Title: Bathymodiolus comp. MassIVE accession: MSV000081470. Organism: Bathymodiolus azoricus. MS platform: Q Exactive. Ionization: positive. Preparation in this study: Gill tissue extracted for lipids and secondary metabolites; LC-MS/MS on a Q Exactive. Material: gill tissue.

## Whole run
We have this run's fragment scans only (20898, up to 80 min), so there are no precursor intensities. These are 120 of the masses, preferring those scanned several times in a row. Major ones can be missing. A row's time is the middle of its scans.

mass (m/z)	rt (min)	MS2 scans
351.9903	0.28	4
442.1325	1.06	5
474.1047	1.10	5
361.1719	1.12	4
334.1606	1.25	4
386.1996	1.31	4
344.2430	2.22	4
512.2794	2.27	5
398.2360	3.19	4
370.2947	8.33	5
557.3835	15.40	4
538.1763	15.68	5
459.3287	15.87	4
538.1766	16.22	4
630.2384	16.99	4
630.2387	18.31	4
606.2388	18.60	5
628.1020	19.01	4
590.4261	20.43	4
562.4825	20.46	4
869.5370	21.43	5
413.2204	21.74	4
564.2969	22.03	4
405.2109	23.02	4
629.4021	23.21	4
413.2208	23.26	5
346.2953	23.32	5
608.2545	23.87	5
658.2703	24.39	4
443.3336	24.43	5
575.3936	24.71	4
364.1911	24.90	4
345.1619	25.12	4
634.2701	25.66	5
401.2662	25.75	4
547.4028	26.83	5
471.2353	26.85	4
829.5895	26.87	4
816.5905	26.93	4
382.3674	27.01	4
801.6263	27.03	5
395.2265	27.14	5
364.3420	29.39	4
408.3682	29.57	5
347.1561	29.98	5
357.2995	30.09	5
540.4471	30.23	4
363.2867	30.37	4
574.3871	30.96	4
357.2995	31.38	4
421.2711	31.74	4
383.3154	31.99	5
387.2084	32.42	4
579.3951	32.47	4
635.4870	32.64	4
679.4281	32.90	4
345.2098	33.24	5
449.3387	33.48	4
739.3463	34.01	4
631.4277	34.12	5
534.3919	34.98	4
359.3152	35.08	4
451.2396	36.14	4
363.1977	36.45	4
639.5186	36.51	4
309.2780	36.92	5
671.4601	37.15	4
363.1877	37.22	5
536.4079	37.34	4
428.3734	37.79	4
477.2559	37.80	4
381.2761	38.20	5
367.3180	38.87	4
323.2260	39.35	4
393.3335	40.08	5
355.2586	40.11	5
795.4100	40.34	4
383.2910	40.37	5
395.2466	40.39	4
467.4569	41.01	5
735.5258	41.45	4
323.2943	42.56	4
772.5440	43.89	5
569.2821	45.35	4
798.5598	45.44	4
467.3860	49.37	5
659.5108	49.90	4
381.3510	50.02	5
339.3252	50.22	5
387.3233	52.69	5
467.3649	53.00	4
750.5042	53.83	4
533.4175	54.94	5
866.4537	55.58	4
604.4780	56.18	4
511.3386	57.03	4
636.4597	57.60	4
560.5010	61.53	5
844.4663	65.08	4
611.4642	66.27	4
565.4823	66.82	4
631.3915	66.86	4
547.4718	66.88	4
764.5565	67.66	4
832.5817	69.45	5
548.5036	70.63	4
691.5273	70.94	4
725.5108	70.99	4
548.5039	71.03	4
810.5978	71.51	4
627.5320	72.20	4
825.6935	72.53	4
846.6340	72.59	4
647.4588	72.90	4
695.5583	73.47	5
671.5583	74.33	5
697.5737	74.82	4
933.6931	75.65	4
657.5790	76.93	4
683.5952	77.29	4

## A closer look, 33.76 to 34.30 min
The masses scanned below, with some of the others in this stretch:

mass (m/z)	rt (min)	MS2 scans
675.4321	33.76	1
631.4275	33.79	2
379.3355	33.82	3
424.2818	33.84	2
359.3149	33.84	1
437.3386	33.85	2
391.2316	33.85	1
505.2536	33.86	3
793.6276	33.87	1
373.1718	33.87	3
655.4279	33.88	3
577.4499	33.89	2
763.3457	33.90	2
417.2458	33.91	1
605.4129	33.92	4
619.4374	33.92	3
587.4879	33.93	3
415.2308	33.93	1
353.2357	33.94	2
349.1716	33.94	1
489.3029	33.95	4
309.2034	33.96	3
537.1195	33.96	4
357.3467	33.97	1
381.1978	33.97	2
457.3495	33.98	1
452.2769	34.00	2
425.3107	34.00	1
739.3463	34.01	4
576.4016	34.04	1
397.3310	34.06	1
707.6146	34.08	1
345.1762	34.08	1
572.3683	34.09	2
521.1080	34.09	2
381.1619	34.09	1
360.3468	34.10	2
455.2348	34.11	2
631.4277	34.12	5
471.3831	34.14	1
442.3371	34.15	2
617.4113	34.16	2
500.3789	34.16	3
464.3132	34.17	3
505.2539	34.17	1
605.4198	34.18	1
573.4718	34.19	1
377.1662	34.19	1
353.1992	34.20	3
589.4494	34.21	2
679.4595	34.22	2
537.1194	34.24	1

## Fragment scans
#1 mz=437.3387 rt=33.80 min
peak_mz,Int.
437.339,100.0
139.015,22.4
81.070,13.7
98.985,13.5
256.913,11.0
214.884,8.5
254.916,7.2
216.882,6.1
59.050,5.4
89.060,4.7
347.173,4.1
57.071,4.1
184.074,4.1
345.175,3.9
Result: Low-mass fragments fit 89.060 C4H9O2+, 81.070 C6H9+, 59.050 C3H7O+, 57.071 C4H9+. Often a marker: 89.060 (polyethylene glycol unit); isomers are possible. Candidate ion formulas, none certain: C23H50O5P+ 0.23.

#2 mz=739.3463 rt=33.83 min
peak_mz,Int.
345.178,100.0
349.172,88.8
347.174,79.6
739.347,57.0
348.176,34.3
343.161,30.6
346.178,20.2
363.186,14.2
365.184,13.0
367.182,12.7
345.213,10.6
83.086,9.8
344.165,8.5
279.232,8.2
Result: Low-mass fragments fit 83.086 C6H11+.

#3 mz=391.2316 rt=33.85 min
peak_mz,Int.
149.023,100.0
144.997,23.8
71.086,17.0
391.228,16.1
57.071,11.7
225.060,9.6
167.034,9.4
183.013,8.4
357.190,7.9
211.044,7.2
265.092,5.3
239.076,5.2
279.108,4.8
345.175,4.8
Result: Low-mass fragments fit 71.086 C5H11+, 57.071 C4H9+.

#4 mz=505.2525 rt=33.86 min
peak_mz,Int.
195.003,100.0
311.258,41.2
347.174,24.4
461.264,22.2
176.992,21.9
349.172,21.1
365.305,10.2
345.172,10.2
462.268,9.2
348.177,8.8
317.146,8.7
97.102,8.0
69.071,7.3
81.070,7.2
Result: Ion C22H43NaO9P+, likely [M+Na]+ of C22H43O9P; structure open. Confidence 0.99. Likely class: Glycerophospholipids.
Assigned peaks:
69.071 = C5H9+
81.070 = C6H9+
97.102 = C7H13+
176.992 = C3H7NaO5P+
195.003 = C3H9NaO6P+
365.305 = C21H42NaO3+
461.264 = C21H43NaO7P+ (CO2 lost)

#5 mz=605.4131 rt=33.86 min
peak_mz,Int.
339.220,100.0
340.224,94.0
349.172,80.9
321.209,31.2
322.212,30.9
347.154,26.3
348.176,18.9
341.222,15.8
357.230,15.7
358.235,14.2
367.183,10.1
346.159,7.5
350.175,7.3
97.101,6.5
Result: Low-mass fragments fit 97.101 C7H13+.

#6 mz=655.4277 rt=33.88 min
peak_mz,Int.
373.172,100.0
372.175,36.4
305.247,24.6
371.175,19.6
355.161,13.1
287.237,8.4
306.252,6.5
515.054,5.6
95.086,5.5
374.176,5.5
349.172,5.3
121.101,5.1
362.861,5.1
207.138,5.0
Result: Low-mass fragments fit 121.101 C9H13+, 95.086 C7H11+.

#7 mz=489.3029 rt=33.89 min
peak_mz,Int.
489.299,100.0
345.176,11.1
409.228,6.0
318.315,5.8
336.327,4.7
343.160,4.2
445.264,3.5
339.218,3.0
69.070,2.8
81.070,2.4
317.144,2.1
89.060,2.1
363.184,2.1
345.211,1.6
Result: Low-mass fragments fit 89.060 C4H9O2+, 81.070 C6H9+, 69.070 C5H9+. Often a marker: 89.060 (polyethylene glycol unit); isomers are possible.

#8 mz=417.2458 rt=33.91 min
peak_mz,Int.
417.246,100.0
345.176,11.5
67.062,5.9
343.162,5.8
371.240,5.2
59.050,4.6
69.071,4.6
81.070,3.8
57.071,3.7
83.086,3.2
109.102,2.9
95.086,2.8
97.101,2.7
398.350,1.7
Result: Mass differences fit CH2O2 to 371.240. Low-mass fragments fit 109.102 C8H13+, 97.101 C7H13+, 95.086 C7H11+, 83.086 C6H11+, 81.070 C6H9+, 69.071 C5H9+, 59.050 C3H7O+, 57.071 C4H9+.

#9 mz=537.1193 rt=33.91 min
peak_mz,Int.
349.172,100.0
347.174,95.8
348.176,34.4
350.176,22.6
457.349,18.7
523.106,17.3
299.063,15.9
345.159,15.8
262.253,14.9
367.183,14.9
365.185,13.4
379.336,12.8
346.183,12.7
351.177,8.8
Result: Unknown.

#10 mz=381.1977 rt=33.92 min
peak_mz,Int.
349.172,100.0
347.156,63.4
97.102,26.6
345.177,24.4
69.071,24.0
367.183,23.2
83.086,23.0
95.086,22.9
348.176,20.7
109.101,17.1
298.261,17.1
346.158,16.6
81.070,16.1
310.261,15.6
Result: Mass differences fit CH4O to 349.172, 2 H2O to 345.177. Low-mass fragments fit 109.101 C8H13+, 97.102 C7H13+, 95.086 C7H11+, 83.086 C6H11+, 81.070 C6H9+, 69.071 C5H9+. Candidate ion formulas, none certain: C14H29N4O8+ 0.23.

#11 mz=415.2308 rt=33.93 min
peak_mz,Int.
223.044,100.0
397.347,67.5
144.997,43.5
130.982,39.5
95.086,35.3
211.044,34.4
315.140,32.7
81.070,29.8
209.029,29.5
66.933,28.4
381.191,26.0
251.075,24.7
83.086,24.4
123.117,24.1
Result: Low-mass fragments fit 123.117 C9H15+, 95.086 C7H11+, 83.086 C6H11+, 81.070 C6H9+.

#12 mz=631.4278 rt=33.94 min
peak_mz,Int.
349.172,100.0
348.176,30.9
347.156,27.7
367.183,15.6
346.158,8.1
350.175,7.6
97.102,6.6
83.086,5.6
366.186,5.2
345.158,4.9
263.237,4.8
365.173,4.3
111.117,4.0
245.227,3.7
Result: Low-mass fragments fit 97.102 C7H13+, 83.086 C6H11+.

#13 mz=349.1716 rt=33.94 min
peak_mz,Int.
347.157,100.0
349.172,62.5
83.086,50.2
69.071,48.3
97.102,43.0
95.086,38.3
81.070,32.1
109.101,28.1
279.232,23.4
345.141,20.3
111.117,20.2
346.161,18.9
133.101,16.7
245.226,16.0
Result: Candidate ion formulas, none certain: C13H25N4O7+ 0.76. Top candidate: [M+H]+ of C13H24N4O7. If C13H25N4O7+: fragment formulas: 133.101 C10H13+, 111.117 C8H15+, 109.101 C8H13+, 97.102 C7H13+, 95.086 C7H11+, 83.086 C6H11+, 81.070 C6H9+, 69.071 C5H9+.

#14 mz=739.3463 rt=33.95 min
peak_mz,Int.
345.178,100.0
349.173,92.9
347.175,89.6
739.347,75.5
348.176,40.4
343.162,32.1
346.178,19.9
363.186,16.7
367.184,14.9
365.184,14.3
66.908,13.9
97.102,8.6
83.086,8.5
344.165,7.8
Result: Low-mass fragments fit 97.102 C7H13+, 83.086 C6H11+.

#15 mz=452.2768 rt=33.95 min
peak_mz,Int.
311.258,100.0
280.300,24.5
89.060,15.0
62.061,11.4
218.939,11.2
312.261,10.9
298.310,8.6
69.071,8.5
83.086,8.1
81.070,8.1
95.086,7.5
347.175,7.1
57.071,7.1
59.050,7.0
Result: The ion is C21H43NO7P+. Confidence 1.00. Likely class: Glycerophospholipids.
Assigned peaks:
57.071 = C4H9+
59.050 = C3H7O+
62.061 = C2H8NO+
69.071 = C5H9+
81.070 = C6H9+
83.086 = C6H11+
89.060 = C4H9O2+
95.086 = C7H11+
280.300 = C19H38N+
298.310 = C19H40NO+
311.258 = C19H35O3+

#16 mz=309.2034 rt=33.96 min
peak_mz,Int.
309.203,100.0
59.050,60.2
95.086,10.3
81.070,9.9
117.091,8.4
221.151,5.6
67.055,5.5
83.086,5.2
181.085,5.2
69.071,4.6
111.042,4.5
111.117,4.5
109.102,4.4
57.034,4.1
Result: Ion C16H30NaO4+, likely [M+Na]+ of C16H30O4; structure open. Confidence 0.80.
Assigned peaks:
57.034 = C3H5O+
59.050 = C3H7O+
67.055 = C5H7+
69.071 = C5H9+
81.070 = C6H9+
83.086 = C6H11+
95.086 = C7H11+
109.102 = C8H13+
111.042 = C4H8NaO2+
111.117 = C8H15+
117.091 = C6H13O2+
309.203 = C16H30NaO4+ (precursor)
Possible structures for C16H30O4 [M+Na]+ (probability):
3-butanoyloxydodecanoic acid, CCCCCCCCCC(CC(=O)O)OC(=O)CCC (0.16)
CCCCCCCCCCC(OC(=O)CCC)C(=O)O (in silico) (0.03)
something else (0.81)

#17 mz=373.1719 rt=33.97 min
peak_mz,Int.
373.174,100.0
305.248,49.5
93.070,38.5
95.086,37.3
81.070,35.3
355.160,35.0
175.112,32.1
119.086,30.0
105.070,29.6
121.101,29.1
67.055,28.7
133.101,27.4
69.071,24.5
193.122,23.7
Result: Low-mass fragments fit 133.101 C10H13+, 121.101 C9H13+, 119.086 C9H11+, 105.070 C8H9+, 95.086 C7H11+, 93.070 C7H9+, 81.070 C6H9+, 69.071 C5H9+, 67.055 C5H7+.

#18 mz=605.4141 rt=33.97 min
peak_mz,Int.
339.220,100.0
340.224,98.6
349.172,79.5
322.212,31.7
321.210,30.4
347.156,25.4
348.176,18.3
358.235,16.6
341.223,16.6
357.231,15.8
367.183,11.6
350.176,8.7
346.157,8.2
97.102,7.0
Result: Low-mass fragments fit 97.102 C7H13+.

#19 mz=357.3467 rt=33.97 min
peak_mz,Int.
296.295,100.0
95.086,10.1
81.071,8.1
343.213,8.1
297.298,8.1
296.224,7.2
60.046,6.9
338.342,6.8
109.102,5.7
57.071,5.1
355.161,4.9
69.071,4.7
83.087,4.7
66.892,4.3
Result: Low-mass fragments fit 109.102 C8H13+, 95.086 C7H11+. Candidate ion formulas, none certain: C21H45N2O2+ 0.18.

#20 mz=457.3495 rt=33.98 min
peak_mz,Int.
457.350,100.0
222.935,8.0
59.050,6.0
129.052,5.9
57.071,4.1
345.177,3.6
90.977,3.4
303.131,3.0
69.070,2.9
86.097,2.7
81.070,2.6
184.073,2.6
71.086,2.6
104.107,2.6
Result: Low-mass fragments fit 104.107 C5H14NO+, 86.097 C5H12N+, 81.070 C6H9+, 71.086 C5H11+, 69.070 C5H9+, 59.050 C3H7O+, 57.071 C4H9+. Often a marker: 104.107 (choline); isomers are possible.

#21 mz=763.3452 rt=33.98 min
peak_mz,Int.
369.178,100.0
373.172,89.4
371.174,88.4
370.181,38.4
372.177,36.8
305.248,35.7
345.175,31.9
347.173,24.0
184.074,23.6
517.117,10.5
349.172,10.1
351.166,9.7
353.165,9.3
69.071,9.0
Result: Low-mass fragments fit 69.071 C5H9+.

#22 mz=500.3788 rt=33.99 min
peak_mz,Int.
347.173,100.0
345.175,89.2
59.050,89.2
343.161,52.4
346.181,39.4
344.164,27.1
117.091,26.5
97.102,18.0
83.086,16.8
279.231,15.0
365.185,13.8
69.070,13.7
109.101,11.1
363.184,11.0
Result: The ion is C24H54NO9+. Some main peaks are unassigned, so the spectrum may be mixed.

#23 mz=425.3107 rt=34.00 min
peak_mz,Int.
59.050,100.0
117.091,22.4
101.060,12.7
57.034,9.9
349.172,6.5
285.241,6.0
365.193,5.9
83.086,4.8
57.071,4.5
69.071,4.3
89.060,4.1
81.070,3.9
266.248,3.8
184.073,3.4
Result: C21H44O8, [M+H]+: PPG (7) or an isomer (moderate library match). CC(O)COC(C)COC(C)COC(C)COC(C)COC(C)COC(C)CO.
Assigned peaks:
57.034 = C3H5O+
59.050 = C3H7O+
89.060 = C4H9O2+
117.091 = C6H13O2+

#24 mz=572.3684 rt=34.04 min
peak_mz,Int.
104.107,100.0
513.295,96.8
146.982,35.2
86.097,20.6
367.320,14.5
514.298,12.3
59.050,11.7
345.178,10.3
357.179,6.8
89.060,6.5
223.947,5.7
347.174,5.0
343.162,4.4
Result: Ion C28H56NNaO7P+, likely [M+Na]+ of C28H56NO7P; structure open. Confidence 0.98. Likely class: Glycerophospholipids.
Assigned peaks:
59.050 = C3H7O+
86.097 = C5H12N+
104.107 = C5H14NO+
146.982 = C2H5NaO4P+
513.295 = C25H47NaO7P+ (C3H9N lost)

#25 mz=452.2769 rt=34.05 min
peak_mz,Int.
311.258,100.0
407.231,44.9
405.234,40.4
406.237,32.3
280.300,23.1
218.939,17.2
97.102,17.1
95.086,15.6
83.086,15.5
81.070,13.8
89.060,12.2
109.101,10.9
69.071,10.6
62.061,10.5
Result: Level 3: LPE 16:1 | C21H42NO7P | [M+H]+. Double-bond position and branching are not determined.
Assigned peaks:
62.061 = C2H8NO+
69.071 = C5H9+
81.070 = C6H9+
83.086 = C6H11+
89.060 = C4H9O2+
95.086 = C7H11+
97.102 = C7H13+
109.101 = C8H13+
280.300 = C19H38N+
311.258 = C19H35O3+
406.237 = C19H37NO6P+ (C2H6O lost)

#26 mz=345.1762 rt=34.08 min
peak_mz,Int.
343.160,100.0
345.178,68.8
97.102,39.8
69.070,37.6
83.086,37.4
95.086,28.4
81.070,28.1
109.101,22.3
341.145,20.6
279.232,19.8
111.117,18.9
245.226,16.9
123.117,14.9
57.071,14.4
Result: Candidate ion formulas, none certain: C23H22FN2+ 0.65; C13H29O10+ 0.33. Top candidate: [M+H]+ of C23H21FN2. If C23H22FN2+: peaks explained: 123.117 C9H15+, 111.117 C8H15+, 109.101 C8H13+, 97.102 C7H13+, 95.086 C7H11+, 83.086 C6H11+, 81.070 C6H9+, 69.070 C5H9+, 57.071 C4H9+.

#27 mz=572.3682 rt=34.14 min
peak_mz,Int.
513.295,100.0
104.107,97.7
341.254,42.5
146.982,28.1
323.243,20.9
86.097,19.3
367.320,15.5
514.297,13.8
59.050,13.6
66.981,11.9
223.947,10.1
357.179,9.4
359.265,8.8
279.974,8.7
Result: Ion C28H56NNaO7P+, likely [M+Na]+ of C28H56NO7P; structure open. Confidence 0.95. Likely class: Glycerophospholipids.
Assigned peaks:
59.050 = C3H7O+
86.097 = C5H12N+
104.107 = C5H14NO+
146.982 = C2H5NaO4P+
367.320 = C21H44NaO3+
513.295 = C25H47NaO7P+ (C3H9N lost)

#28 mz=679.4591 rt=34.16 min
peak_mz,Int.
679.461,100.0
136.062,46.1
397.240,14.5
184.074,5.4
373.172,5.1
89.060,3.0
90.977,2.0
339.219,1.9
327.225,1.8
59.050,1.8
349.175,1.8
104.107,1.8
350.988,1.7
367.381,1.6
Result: Ion formula probably C33H68NaO12+. Another ion of the same compound would help confirm this.

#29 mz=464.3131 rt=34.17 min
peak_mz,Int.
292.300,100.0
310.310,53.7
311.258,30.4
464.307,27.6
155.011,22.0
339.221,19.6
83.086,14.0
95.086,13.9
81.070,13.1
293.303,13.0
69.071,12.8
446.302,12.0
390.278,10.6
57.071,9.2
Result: Tentative: LPE O-18:2 (C23H46NO6P, [M+H]+).
Assigned peaks:
81.070 = C6H9+
83.086 = C6H11+
95.086 = C7H11+
155.011 = C3H8O5P+
292.300 = C20H38N+
310.310 = C20H40NO+
390.278 = C20H41NO4P+ (C3H6O2 lost)

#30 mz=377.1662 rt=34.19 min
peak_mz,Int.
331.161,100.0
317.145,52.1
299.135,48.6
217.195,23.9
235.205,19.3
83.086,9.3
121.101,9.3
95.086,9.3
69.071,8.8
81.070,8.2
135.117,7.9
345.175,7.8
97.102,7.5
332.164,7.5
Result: Mass differences fit C2H4O2 to 317.145. Low-mass fragments fit 135.117 C10H15+, 121.101 C9H13+, 97.102 C7H13+, 95.086 C7H11+, 83.086 C6H11+, 81.070 C6H9+, 69.071 C5H9+. Candidate ion formulas, none certain: C13H29O12+ 0.13.

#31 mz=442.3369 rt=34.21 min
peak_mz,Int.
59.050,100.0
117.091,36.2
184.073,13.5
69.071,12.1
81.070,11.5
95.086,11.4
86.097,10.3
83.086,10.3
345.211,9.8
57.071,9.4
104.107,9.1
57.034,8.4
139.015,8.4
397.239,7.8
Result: [M+NH4]+ of C21H44O8; probably PPG (7), CC(O)COC(C)COC(C)COC(C)COC(C)COC(C)COC(C)CO or a near isomer. Confidence 0.87. Likely class: Organooxygen compounds.
Assigned peaks:
57.034 = C3H5O+
57.071 = C4H9+
59.050 = C3H7O+
69.071 = C5H9+
81.070 = C6H9+
83.086 = C6H11+
95.086 = C7H11+
117.091 = C6H13O2+
Possible structures for C21H44O8 [M+NH4]+ (probability):
PPG (7), CC(O)COC(C)COC(C)COC(C)COC(C)COC(C)COC(C)CO (0.32)
CC(O)COCC(C)OCC(C)OCC(C)OCC(C)OCC(C)OCC(C)O (0.06)
something else (0.62)

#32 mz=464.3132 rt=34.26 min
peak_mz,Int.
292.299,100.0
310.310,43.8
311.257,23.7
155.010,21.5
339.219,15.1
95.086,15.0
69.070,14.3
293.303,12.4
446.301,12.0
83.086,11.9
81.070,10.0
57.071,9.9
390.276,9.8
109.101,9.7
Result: [M+H]+ of C23H46NO6P. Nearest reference: LPE O-18:2; the fit is partial. Compound class: ether lysophosphatidylethanolamine.
Assigned peaks:
81.070 = C6H9+
83.086 = C6H11+
95.086 = C7H11+
109.101 = C8H13+
155.010 = C3H8O5P+
292.299 = C20H38N+
310.310 = C20H40NO+

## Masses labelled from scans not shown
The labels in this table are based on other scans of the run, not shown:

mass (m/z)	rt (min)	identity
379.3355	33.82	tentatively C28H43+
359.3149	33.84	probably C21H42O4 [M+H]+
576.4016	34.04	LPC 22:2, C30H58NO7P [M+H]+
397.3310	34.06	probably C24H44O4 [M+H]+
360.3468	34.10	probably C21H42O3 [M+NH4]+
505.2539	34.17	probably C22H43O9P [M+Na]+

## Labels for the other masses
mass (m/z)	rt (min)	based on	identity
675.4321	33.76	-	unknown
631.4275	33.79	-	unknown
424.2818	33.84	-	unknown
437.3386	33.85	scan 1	unknown
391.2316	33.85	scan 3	unknown
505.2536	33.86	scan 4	probably C22H43O9P [M+Na]+
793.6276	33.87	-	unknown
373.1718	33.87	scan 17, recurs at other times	unknown (perhaps background, or a peak's tail)
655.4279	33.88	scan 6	unknown
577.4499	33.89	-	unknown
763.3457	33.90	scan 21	unknown
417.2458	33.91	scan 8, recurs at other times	unknown (perhaps background, or a peak's tail)
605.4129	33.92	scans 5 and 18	unknown
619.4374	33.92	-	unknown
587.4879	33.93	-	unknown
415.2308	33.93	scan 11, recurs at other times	unknown (perhaps background, or a peak's tail)
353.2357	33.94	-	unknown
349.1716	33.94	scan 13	unknown
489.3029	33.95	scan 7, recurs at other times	unknown (perhaps background, or a peak's tail)
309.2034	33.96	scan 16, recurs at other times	probably C16H30O4 [M+Na]+ (perhaps background, or a peak's tail)
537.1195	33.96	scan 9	unknown
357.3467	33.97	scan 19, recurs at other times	unknown (perhaps background, or a peak's tail)
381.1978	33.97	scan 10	unknown
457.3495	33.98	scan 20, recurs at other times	unknown (perhaps background, or a peak's tail)
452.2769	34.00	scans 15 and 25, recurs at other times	LPE 16:1, C21H42NO7P [M+H]+ (perhaps background, or a peak's tail)
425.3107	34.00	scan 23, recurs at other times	tentatively PPG (7) or an isomer, C21H44O8 [M+H]+, usually a lab contaminant (perhaps background, or a peak's tail)
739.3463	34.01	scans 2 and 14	unknown
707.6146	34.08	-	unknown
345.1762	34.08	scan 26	unknown
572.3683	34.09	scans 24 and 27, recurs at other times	probably C28H56NO7P [M+Na]+ (perhaps background, or a peak's tail)
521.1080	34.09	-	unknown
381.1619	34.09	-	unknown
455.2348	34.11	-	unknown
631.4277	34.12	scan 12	unknown
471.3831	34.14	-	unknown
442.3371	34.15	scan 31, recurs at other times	likely PPG (7) or an isomer, C21H44O8 [M+NH4]+, usually a lab contaminant (perhaps background, or a peak's tail)
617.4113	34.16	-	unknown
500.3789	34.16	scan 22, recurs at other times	probably C24H54NO9+ (the spectrum may be mixed) (perhaps background, or a peak's tail)
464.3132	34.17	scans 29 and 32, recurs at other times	tentatively LPE O-18:2 or an isomer, C23H46NO6P [M+H]+ (perhaps background, or a peak's tail)
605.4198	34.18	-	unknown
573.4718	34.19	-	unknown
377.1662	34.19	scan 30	unknown
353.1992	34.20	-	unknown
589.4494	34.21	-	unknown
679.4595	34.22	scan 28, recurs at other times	tentatively C33H68NaO12+ (perhaps background, or a peak's tail)
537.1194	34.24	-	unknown